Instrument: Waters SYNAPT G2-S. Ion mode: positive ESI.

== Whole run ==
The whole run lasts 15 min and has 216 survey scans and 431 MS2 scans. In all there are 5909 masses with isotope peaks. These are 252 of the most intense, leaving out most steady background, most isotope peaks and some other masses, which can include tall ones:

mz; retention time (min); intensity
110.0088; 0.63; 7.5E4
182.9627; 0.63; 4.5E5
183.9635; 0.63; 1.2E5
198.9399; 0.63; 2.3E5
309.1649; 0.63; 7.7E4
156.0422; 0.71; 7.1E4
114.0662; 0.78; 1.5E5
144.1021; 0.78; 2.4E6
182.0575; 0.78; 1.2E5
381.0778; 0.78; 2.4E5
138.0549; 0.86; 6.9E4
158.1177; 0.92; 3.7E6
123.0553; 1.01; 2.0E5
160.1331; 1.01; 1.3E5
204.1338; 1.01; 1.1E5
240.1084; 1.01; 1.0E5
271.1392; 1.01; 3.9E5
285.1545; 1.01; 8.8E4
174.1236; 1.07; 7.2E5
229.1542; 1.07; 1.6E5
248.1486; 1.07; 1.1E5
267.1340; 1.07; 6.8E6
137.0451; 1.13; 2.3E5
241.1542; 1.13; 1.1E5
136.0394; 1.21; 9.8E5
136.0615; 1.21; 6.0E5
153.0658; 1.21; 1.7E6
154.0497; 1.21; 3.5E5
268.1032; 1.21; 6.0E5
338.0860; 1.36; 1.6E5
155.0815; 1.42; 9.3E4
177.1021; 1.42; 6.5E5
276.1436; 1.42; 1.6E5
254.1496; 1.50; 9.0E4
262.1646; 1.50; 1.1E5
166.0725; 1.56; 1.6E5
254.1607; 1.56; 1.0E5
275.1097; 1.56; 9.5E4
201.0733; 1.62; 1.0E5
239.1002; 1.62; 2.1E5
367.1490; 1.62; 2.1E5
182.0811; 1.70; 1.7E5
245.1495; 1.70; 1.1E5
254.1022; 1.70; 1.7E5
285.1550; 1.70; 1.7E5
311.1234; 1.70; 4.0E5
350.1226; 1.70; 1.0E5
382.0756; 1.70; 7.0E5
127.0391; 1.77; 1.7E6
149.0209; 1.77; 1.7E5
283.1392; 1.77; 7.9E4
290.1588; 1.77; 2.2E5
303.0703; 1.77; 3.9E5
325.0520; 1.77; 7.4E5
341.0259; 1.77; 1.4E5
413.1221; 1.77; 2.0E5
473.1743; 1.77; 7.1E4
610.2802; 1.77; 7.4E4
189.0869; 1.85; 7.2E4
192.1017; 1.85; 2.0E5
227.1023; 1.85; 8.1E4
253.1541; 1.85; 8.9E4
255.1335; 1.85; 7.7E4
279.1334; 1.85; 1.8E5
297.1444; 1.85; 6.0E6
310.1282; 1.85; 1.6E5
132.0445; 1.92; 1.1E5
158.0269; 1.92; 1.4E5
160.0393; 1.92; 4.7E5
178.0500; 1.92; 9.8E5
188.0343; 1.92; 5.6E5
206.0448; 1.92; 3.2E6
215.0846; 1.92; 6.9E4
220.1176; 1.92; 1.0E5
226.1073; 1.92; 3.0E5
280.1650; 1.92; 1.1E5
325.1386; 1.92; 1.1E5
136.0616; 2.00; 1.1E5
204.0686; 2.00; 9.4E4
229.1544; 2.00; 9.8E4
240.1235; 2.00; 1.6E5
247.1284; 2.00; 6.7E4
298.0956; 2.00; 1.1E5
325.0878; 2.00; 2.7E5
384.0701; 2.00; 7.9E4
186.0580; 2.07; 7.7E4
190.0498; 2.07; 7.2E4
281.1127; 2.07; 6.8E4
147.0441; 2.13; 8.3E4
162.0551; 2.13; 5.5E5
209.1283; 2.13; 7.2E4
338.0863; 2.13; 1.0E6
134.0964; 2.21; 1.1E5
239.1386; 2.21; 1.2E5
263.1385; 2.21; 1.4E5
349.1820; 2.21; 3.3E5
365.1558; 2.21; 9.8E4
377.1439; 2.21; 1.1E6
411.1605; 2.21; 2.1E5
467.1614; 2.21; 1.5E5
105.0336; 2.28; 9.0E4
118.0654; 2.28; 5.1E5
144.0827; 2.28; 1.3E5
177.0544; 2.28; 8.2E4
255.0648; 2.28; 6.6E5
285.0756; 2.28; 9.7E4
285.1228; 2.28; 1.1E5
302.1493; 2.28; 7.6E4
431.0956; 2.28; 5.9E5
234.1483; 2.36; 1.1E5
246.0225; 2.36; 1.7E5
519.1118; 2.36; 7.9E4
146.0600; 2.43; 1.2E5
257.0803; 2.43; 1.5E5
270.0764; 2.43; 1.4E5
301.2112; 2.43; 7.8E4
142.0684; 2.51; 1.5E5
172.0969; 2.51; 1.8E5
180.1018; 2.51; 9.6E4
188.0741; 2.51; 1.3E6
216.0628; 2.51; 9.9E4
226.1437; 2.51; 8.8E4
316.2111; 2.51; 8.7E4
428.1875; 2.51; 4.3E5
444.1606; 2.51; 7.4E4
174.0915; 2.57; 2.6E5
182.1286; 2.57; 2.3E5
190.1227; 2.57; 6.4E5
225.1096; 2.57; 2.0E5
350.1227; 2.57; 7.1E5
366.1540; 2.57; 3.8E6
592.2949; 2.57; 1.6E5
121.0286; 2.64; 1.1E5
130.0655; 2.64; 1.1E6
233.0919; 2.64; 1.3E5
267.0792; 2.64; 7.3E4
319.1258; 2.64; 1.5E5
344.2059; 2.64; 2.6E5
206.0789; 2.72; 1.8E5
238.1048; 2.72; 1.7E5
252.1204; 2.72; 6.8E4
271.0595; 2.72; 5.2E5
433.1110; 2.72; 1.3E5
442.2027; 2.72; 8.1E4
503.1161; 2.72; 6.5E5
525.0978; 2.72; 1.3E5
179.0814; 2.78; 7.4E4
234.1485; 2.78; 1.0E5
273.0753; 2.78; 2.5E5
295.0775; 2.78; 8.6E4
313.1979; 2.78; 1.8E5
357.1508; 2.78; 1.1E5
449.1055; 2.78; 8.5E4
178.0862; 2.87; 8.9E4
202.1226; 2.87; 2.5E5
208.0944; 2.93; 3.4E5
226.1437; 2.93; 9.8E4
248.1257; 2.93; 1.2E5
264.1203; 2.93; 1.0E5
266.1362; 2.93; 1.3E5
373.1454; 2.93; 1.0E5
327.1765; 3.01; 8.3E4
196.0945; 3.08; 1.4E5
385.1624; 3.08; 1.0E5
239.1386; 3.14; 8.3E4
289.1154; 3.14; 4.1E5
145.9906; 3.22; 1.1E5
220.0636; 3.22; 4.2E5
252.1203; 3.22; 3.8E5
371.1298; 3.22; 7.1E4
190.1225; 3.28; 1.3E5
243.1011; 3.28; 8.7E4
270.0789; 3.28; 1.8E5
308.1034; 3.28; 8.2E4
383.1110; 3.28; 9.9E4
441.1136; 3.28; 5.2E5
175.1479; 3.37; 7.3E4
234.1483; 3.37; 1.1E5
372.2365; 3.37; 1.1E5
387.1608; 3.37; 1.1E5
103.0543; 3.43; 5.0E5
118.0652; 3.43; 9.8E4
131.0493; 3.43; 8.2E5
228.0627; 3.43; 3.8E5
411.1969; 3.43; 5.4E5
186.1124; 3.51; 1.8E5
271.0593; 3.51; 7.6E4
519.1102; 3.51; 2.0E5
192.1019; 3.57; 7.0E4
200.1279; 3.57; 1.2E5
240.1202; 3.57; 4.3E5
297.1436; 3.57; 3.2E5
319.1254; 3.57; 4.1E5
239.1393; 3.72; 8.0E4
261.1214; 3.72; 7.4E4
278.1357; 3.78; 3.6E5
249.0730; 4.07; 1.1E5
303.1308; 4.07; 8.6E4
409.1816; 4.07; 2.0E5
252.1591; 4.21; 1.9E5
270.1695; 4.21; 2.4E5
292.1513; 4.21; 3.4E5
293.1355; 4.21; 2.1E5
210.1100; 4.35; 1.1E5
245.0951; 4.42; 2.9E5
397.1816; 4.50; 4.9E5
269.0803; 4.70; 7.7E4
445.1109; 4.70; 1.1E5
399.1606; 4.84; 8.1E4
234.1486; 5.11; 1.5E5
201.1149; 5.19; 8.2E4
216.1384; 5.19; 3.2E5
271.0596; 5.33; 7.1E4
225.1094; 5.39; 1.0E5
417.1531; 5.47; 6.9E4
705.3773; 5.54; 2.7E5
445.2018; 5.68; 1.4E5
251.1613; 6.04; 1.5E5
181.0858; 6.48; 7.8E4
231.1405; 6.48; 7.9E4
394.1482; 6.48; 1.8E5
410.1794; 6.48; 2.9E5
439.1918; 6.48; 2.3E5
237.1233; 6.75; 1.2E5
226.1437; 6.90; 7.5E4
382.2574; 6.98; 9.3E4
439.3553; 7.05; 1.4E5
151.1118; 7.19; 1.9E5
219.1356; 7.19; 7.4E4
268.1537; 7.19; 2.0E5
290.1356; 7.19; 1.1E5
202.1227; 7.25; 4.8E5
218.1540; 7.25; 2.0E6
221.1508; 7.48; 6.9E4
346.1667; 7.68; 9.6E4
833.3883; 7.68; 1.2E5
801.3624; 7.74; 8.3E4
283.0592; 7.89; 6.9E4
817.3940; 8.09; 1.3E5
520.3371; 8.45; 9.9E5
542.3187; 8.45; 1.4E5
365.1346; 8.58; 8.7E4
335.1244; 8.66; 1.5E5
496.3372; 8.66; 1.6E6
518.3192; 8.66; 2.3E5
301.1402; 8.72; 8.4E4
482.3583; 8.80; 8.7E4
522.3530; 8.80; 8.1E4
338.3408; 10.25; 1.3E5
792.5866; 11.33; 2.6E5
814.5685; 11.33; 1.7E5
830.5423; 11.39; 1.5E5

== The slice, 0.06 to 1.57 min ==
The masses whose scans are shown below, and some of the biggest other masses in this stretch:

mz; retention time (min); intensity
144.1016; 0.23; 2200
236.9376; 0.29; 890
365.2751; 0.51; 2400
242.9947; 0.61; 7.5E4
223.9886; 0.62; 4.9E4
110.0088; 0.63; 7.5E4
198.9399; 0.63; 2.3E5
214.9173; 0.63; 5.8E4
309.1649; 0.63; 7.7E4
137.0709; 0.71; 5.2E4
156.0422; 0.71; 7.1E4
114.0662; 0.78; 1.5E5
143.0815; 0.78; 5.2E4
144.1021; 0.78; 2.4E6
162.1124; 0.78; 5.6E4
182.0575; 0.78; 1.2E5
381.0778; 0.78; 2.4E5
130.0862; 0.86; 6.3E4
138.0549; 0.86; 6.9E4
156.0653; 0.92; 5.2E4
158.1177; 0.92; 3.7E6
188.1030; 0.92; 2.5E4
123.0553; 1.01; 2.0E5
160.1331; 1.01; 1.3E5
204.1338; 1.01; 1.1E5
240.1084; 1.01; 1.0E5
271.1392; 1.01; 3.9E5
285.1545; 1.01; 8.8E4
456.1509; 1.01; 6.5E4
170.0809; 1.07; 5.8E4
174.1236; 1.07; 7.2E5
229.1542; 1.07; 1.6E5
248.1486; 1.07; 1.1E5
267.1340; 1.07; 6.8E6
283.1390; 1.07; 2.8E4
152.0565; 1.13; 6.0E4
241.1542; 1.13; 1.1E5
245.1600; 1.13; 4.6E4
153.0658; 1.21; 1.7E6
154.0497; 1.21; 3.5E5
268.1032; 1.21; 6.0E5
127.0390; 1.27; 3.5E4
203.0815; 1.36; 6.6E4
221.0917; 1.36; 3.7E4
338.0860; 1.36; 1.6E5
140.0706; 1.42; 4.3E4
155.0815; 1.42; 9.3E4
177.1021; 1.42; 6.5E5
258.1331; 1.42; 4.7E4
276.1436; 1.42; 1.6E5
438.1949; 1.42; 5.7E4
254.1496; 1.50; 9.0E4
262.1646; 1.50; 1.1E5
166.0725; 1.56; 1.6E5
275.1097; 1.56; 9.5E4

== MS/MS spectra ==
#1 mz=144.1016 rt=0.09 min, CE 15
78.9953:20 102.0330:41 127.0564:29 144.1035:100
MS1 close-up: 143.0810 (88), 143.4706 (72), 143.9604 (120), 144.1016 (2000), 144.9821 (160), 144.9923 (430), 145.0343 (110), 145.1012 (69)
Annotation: Ion formula probably C7H14NO2+. This scan alone may not settle the call.

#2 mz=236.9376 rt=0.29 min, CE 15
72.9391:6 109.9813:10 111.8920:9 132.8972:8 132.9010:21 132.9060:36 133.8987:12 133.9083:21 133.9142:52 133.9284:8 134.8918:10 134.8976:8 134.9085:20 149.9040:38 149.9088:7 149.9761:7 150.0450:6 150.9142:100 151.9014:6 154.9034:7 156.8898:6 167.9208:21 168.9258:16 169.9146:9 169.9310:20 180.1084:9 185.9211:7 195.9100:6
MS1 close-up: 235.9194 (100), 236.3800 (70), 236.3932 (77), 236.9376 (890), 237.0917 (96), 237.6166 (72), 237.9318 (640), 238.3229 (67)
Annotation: Reads as inorganic or metal-containing ion. This scan alone may not settle the call. Confidence 0.77. The spectrum may be mixed.

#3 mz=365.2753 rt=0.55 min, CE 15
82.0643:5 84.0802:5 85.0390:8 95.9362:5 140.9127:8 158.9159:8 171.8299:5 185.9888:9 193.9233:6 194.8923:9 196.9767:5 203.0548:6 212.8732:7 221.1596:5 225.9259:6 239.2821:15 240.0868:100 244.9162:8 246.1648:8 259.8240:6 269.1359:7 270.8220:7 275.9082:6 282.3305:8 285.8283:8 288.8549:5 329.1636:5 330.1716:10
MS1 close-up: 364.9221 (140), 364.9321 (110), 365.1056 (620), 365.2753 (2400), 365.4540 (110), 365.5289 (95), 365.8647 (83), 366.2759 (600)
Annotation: By mass alone: 85.0390 C3H5N2O+, 84.0802 C5H10N+. Formula: undetermined. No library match.

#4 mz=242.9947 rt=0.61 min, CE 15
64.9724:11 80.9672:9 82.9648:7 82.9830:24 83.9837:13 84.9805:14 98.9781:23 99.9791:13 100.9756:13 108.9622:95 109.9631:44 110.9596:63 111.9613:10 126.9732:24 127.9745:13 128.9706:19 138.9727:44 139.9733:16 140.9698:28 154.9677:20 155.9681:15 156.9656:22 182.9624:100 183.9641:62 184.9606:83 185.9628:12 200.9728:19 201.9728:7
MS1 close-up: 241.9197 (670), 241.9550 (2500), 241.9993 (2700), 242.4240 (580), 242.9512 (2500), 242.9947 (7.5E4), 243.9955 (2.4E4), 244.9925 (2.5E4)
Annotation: Reads as inorganic or metal-containing ion. Confidence 0.80.

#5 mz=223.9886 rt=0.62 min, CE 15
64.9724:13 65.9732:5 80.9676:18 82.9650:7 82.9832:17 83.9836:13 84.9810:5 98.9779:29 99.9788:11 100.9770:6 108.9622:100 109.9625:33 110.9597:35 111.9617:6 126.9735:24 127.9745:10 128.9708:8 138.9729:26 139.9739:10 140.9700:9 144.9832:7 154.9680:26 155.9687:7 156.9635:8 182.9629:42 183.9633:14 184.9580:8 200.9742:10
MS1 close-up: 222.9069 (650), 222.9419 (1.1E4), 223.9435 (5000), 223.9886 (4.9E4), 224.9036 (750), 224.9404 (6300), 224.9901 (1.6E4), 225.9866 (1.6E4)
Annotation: Reads as inorganic or metal-containing ion. Confidence 0.80.

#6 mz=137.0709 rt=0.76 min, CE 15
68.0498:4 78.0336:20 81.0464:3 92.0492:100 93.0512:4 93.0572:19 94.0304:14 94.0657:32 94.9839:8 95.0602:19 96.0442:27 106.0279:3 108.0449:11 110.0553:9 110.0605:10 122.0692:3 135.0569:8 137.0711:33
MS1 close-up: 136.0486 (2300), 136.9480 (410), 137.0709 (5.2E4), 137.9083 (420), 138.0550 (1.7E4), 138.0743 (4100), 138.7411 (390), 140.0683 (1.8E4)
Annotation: Composition C7H9N2O+; not identified further. Confidence 1.00.
Assigned peaks: 137.0711: C7H9N2O+ precursor; 110.0605: C6H8NO+ loss of HCN; 108.0449: C6H6NO+ loss of CH3N; 96.0442: C5H6NO+ loss of C2H3N; 95.0602: C5H7N2+ loss of C2H2O; 94.0657: C6H8N+ loss of HNCO; 92.0492: C6H6N+ loss of CH3NO; 78.0336: C5H4N+ loss of C2H5NO

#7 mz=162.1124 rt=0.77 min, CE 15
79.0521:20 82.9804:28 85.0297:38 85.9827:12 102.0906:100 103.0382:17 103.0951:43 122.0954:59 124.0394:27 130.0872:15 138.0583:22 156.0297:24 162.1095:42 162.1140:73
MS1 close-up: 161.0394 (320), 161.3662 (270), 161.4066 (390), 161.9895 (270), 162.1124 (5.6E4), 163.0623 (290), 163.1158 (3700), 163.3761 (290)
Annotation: Ion formula probably C7H16NO3+.

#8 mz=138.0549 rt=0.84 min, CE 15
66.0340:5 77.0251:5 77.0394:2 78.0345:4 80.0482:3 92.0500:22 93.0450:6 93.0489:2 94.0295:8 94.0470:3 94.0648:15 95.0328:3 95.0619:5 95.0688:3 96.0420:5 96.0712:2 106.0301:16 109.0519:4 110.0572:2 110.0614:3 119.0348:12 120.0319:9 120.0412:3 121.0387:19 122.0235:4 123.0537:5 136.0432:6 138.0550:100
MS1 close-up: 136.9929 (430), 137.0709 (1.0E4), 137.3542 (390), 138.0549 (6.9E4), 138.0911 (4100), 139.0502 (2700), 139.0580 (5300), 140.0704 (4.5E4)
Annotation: Composition C7H8NO2+; not identified further. Confidence 0.97.
Assigned peaks: 138.0550: C7H8NO2+ precursor; 122.0235: C6H4NO2+ loss of CH4; 110.0614: C6H8NO+ loss of CO; 106.0301: C6H4NO+ loss of CH4O; 94.0648: C6H8N+ loss of CO2; 94.0295: C5H4NO+ loss of C2H4O; 92.0500: C6H6N+ loss of CH2O2; 80.0482: C5H6N+ loss of C2H2O2; 78.0345: C5H4N+ loss of C2H4O2; 77.0394: C6H5+ loss of CH3NO2; 66.0340: C4H4N+ loss of C3H4O2

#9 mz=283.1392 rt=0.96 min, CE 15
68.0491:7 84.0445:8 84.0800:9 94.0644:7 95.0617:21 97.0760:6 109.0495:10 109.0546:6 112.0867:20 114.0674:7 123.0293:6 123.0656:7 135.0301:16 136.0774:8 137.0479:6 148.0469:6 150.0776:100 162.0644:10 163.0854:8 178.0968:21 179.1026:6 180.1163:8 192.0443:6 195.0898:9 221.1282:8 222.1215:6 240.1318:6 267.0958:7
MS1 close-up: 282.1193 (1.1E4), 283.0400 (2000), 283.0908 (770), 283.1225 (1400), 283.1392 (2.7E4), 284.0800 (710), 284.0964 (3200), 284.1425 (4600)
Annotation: By mass alone: 97.0760 C5H9N2+, 95.0617 C5H7N2+, 84.0800 C5H10N+, 84.0445 C4H6NO+. Tentative formulas, best first: C12H19N4O4+, score 0.20. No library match.

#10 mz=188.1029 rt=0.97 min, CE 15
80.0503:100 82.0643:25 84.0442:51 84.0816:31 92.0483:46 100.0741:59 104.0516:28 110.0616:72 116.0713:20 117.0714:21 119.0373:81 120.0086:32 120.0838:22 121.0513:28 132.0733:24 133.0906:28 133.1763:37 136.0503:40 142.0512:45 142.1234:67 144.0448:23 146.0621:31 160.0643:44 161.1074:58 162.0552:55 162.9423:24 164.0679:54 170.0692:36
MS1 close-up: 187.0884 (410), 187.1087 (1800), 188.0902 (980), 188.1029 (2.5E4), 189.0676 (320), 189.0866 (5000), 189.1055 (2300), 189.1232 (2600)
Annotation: By mass alone: 116.0713 C5H10NO2+, 110.0616 C6H8NO+, 84.0816 C5H10N+, 80.0503 C5H6N+. Possible markers: 84.0816 (lysine or pipecolate immonium). Tentative formulas, best first: C7H14N3O3+, score 0.20. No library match.

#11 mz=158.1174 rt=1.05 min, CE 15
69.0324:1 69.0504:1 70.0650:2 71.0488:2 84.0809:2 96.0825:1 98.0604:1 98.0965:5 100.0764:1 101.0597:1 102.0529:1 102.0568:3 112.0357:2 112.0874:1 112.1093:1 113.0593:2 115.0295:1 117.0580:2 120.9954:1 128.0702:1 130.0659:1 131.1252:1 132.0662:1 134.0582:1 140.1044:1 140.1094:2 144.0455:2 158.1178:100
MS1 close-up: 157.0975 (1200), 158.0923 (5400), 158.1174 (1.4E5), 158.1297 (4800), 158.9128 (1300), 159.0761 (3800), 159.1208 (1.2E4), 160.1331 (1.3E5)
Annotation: Ion formula probably C8H16NO2+.

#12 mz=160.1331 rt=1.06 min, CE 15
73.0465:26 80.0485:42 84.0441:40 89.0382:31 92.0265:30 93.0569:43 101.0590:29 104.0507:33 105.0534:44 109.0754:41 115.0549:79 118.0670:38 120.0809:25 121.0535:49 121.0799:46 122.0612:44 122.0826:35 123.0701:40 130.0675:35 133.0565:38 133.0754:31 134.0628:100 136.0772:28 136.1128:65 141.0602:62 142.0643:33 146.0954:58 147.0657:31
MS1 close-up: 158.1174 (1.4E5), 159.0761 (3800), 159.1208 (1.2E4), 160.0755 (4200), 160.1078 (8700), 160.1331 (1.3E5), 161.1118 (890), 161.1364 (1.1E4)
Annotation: Ion formula probably C8H18NO2+. Some main peaks are unassigned, so the spectrum may be mixed.

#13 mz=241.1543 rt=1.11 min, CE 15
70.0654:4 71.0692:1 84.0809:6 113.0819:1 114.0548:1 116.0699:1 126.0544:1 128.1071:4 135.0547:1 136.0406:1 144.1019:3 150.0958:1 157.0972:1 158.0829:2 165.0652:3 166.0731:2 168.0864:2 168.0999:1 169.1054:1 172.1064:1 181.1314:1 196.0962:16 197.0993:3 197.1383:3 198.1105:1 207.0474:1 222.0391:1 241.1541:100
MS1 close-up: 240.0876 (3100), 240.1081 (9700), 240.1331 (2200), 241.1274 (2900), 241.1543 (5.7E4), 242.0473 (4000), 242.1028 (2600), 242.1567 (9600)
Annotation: Ion formula probably C12H21N2O3+. The call may need more than this one scan. Confidence 0.78.
Assigned peaks: 241.1541: C12H21N2O3+ precursor; 196.0962: C10H14NO3+ loss of C2H7N; 157.0972: C7H13N2O2+ loss of C5H8O; 144.1019: C7H14NO2+ loss of C5H7NO; 128.1071: C7H14NO+; 126.0544: C6H8NO2+; 116.0699: C5H10NO2+; 114.0548: C5H8NO2+; 84.0809: C5H10N+; 70.0654: C4H8N+

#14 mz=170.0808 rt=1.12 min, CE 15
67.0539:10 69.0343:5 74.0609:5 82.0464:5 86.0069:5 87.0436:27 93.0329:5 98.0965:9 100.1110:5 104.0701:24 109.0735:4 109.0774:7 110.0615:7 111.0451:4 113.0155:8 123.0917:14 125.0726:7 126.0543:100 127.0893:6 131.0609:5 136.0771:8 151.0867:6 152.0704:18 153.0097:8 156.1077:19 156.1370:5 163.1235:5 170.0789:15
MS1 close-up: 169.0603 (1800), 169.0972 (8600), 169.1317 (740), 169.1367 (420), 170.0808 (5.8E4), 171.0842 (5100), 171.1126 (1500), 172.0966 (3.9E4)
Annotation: Composition C8H12NO3+; not identified further. Confidence 0.93.
Assigned peaks: 152.0704: C8H10NO2+ loss of H2O; 126.0543: C6H8NO2+ loss of C2H4O; 111.0451: C6H7O2+ loss of C2H5NO; 110.0615: C6H8NO+ loss of C2H4O2; 104.0701: C4H10NO2+ loss of C4H2O; 98.0965: C6H12N+ loss of C2O3; 93.0329: C6H5O+ loss of C2H7NO2; 87.0436: C4H7O2+ loss of C4H5NO; 74.0609: C3H8NO+ loss of C5H4O2; 69.0343: C4H5O+; 67.0539: C5H7+

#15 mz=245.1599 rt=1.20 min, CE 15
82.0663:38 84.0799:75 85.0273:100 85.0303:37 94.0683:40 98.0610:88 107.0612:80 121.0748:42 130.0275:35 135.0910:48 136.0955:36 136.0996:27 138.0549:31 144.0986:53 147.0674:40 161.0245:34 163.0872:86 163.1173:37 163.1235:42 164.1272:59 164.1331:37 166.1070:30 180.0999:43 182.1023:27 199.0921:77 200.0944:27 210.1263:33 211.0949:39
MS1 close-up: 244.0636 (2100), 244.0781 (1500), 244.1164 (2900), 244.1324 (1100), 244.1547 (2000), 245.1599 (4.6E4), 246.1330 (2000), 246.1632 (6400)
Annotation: Tentative formulas, best first: C10H21N4O3+, score 0.67. Top candidate: [M+H]+ of C10H20N4O3. Assuming C10H21N4O3+: fragment formulas: 164.1272 C7H18NO3+, 163.0872 C9H11N2O+, 147.0674 C7H7N4+, 138.0549 C7H8NO2+, 135.0910 C8H11N2+, 121.0748 C7H9N2+, 107.0612 C6H7N2+, 98.0610 C5H8NO+, 84.0799 C5H10N+, 82.0663 C5H8N+. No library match.

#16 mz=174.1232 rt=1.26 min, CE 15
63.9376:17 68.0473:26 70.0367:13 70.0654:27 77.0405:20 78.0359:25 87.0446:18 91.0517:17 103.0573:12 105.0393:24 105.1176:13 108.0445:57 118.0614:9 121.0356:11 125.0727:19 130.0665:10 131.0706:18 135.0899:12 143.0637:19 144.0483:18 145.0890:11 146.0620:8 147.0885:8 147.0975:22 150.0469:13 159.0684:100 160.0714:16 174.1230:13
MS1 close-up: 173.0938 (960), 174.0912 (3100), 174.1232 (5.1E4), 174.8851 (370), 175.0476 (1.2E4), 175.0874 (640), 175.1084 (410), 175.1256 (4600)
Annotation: By mass alone: 87.0446 C4H7O2+, 70.0654 C4H8N+. Possible markers: 70.0654 (proline immonium). Formula: undetermined. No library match.

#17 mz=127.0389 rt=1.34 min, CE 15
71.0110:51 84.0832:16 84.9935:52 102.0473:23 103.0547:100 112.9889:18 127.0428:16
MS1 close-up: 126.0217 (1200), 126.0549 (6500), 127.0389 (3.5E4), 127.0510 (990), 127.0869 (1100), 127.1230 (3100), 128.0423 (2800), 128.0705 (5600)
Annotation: Composition C6H7O3+; not identified further. This scan alone may not settle the call. Some main peaks are unassigned, so the spectrum may be mixed.

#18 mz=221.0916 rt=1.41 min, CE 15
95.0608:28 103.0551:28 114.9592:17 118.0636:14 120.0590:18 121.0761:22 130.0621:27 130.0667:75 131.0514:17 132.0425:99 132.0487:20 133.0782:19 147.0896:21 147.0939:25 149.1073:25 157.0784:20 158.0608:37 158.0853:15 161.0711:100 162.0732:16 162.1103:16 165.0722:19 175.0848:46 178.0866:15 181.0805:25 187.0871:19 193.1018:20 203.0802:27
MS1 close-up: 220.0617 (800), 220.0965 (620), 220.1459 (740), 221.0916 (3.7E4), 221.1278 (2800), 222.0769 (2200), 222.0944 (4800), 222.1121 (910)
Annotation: Ion formula probably C11H13N2O3+.

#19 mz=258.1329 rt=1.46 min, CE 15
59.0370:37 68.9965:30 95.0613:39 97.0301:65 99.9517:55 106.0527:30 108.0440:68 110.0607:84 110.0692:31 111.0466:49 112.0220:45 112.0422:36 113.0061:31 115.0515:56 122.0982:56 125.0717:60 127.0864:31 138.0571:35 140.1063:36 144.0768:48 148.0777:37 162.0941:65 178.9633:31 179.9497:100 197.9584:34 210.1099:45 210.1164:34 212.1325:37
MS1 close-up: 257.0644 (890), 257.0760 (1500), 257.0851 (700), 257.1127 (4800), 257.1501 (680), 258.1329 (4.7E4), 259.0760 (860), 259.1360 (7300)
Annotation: Ion formula probably C12H20NO5+. Another ion of the same compound would help confirm this. Some main peaks are unassigned, so the spectrum may be mixed.

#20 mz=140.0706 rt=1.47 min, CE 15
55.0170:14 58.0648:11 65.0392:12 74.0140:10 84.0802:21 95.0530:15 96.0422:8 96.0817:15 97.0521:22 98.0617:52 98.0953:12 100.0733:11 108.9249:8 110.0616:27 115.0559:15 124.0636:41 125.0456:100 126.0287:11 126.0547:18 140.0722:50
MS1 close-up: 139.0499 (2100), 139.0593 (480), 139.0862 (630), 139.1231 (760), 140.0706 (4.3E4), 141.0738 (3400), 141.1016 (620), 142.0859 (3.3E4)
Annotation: Losses from the precursor: CO2 to 96.0817, C2H5NO2 to 65.0392. By mass alone: 110.0616 C6H8NO+, 96.0817 C6H10N+, 84.0802 C5H10N+, 65.0392 C5H5+, 58.0648 C3H8N+, 55.0170 C3H3O+. Possible markers: 84.0802 (lysine or pipecolate immonium). Formula: undetermined. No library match.

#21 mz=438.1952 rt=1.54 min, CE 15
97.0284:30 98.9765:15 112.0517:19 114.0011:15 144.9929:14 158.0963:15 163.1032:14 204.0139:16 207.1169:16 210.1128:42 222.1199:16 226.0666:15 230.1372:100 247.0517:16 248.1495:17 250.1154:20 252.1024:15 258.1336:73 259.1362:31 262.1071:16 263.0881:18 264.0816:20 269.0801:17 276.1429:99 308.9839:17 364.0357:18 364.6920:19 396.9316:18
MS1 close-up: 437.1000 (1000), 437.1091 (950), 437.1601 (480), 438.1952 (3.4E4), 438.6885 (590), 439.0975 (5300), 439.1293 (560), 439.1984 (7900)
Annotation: Losses from the precursor: C6H10O5 to 276.1429, C6H12O6 to 258.1336. Formula: undetermined. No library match.

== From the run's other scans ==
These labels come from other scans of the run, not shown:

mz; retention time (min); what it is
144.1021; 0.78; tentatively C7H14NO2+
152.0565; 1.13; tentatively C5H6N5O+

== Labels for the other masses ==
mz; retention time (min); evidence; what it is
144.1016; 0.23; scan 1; tentatively C7H14NO2+
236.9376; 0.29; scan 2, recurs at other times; probably an inorganic or metal-containing ion (perhaps background, or a peak's tail)
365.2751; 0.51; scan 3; unknown
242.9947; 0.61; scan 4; probably an inorganic or metal-containing ion
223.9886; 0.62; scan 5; probably an inorganic or metal-containing ion
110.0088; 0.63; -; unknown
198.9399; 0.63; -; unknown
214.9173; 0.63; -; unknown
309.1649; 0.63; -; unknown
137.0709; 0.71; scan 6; C7H9N2O+
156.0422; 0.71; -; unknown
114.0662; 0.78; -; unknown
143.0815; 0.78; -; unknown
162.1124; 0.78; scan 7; tentatively C7H16NO3+
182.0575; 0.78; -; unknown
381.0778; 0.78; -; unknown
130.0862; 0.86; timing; probably an in-source fragment of the molecule that gives 162.1124 (tentatively C7H16NO3+)
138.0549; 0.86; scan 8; C7H8NO2+
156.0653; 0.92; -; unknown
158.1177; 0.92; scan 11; tentatively C8H16NO2+
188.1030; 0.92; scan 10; unknown
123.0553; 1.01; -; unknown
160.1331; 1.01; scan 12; tentatively C8H18NO2+ (the spectrum may be mixed)
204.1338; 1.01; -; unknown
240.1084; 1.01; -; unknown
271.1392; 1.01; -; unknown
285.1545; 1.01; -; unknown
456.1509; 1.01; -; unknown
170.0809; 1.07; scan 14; C8H12NO3+
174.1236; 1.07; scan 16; unknown
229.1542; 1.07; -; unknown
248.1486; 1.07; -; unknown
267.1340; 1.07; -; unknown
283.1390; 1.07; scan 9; unknown
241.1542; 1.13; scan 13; tentatively C12H21N2O3+
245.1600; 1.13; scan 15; unknown
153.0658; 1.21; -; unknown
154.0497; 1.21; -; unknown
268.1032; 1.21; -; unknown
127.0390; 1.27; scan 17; probably C6H7O3+ (the spectrum may be mixed)
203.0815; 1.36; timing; probably an in-source fragment of the molecule that gives 221.0917 (tentatively C11H13N2O3+)
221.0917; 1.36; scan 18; tentatively C11H13N2O3+
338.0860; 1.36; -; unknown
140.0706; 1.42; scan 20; unknown
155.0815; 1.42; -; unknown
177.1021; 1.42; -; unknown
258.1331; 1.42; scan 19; tentatively C12H20NO5+ (the spectrum may be mixed)
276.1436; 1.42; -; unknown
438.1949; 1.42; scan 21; unknown
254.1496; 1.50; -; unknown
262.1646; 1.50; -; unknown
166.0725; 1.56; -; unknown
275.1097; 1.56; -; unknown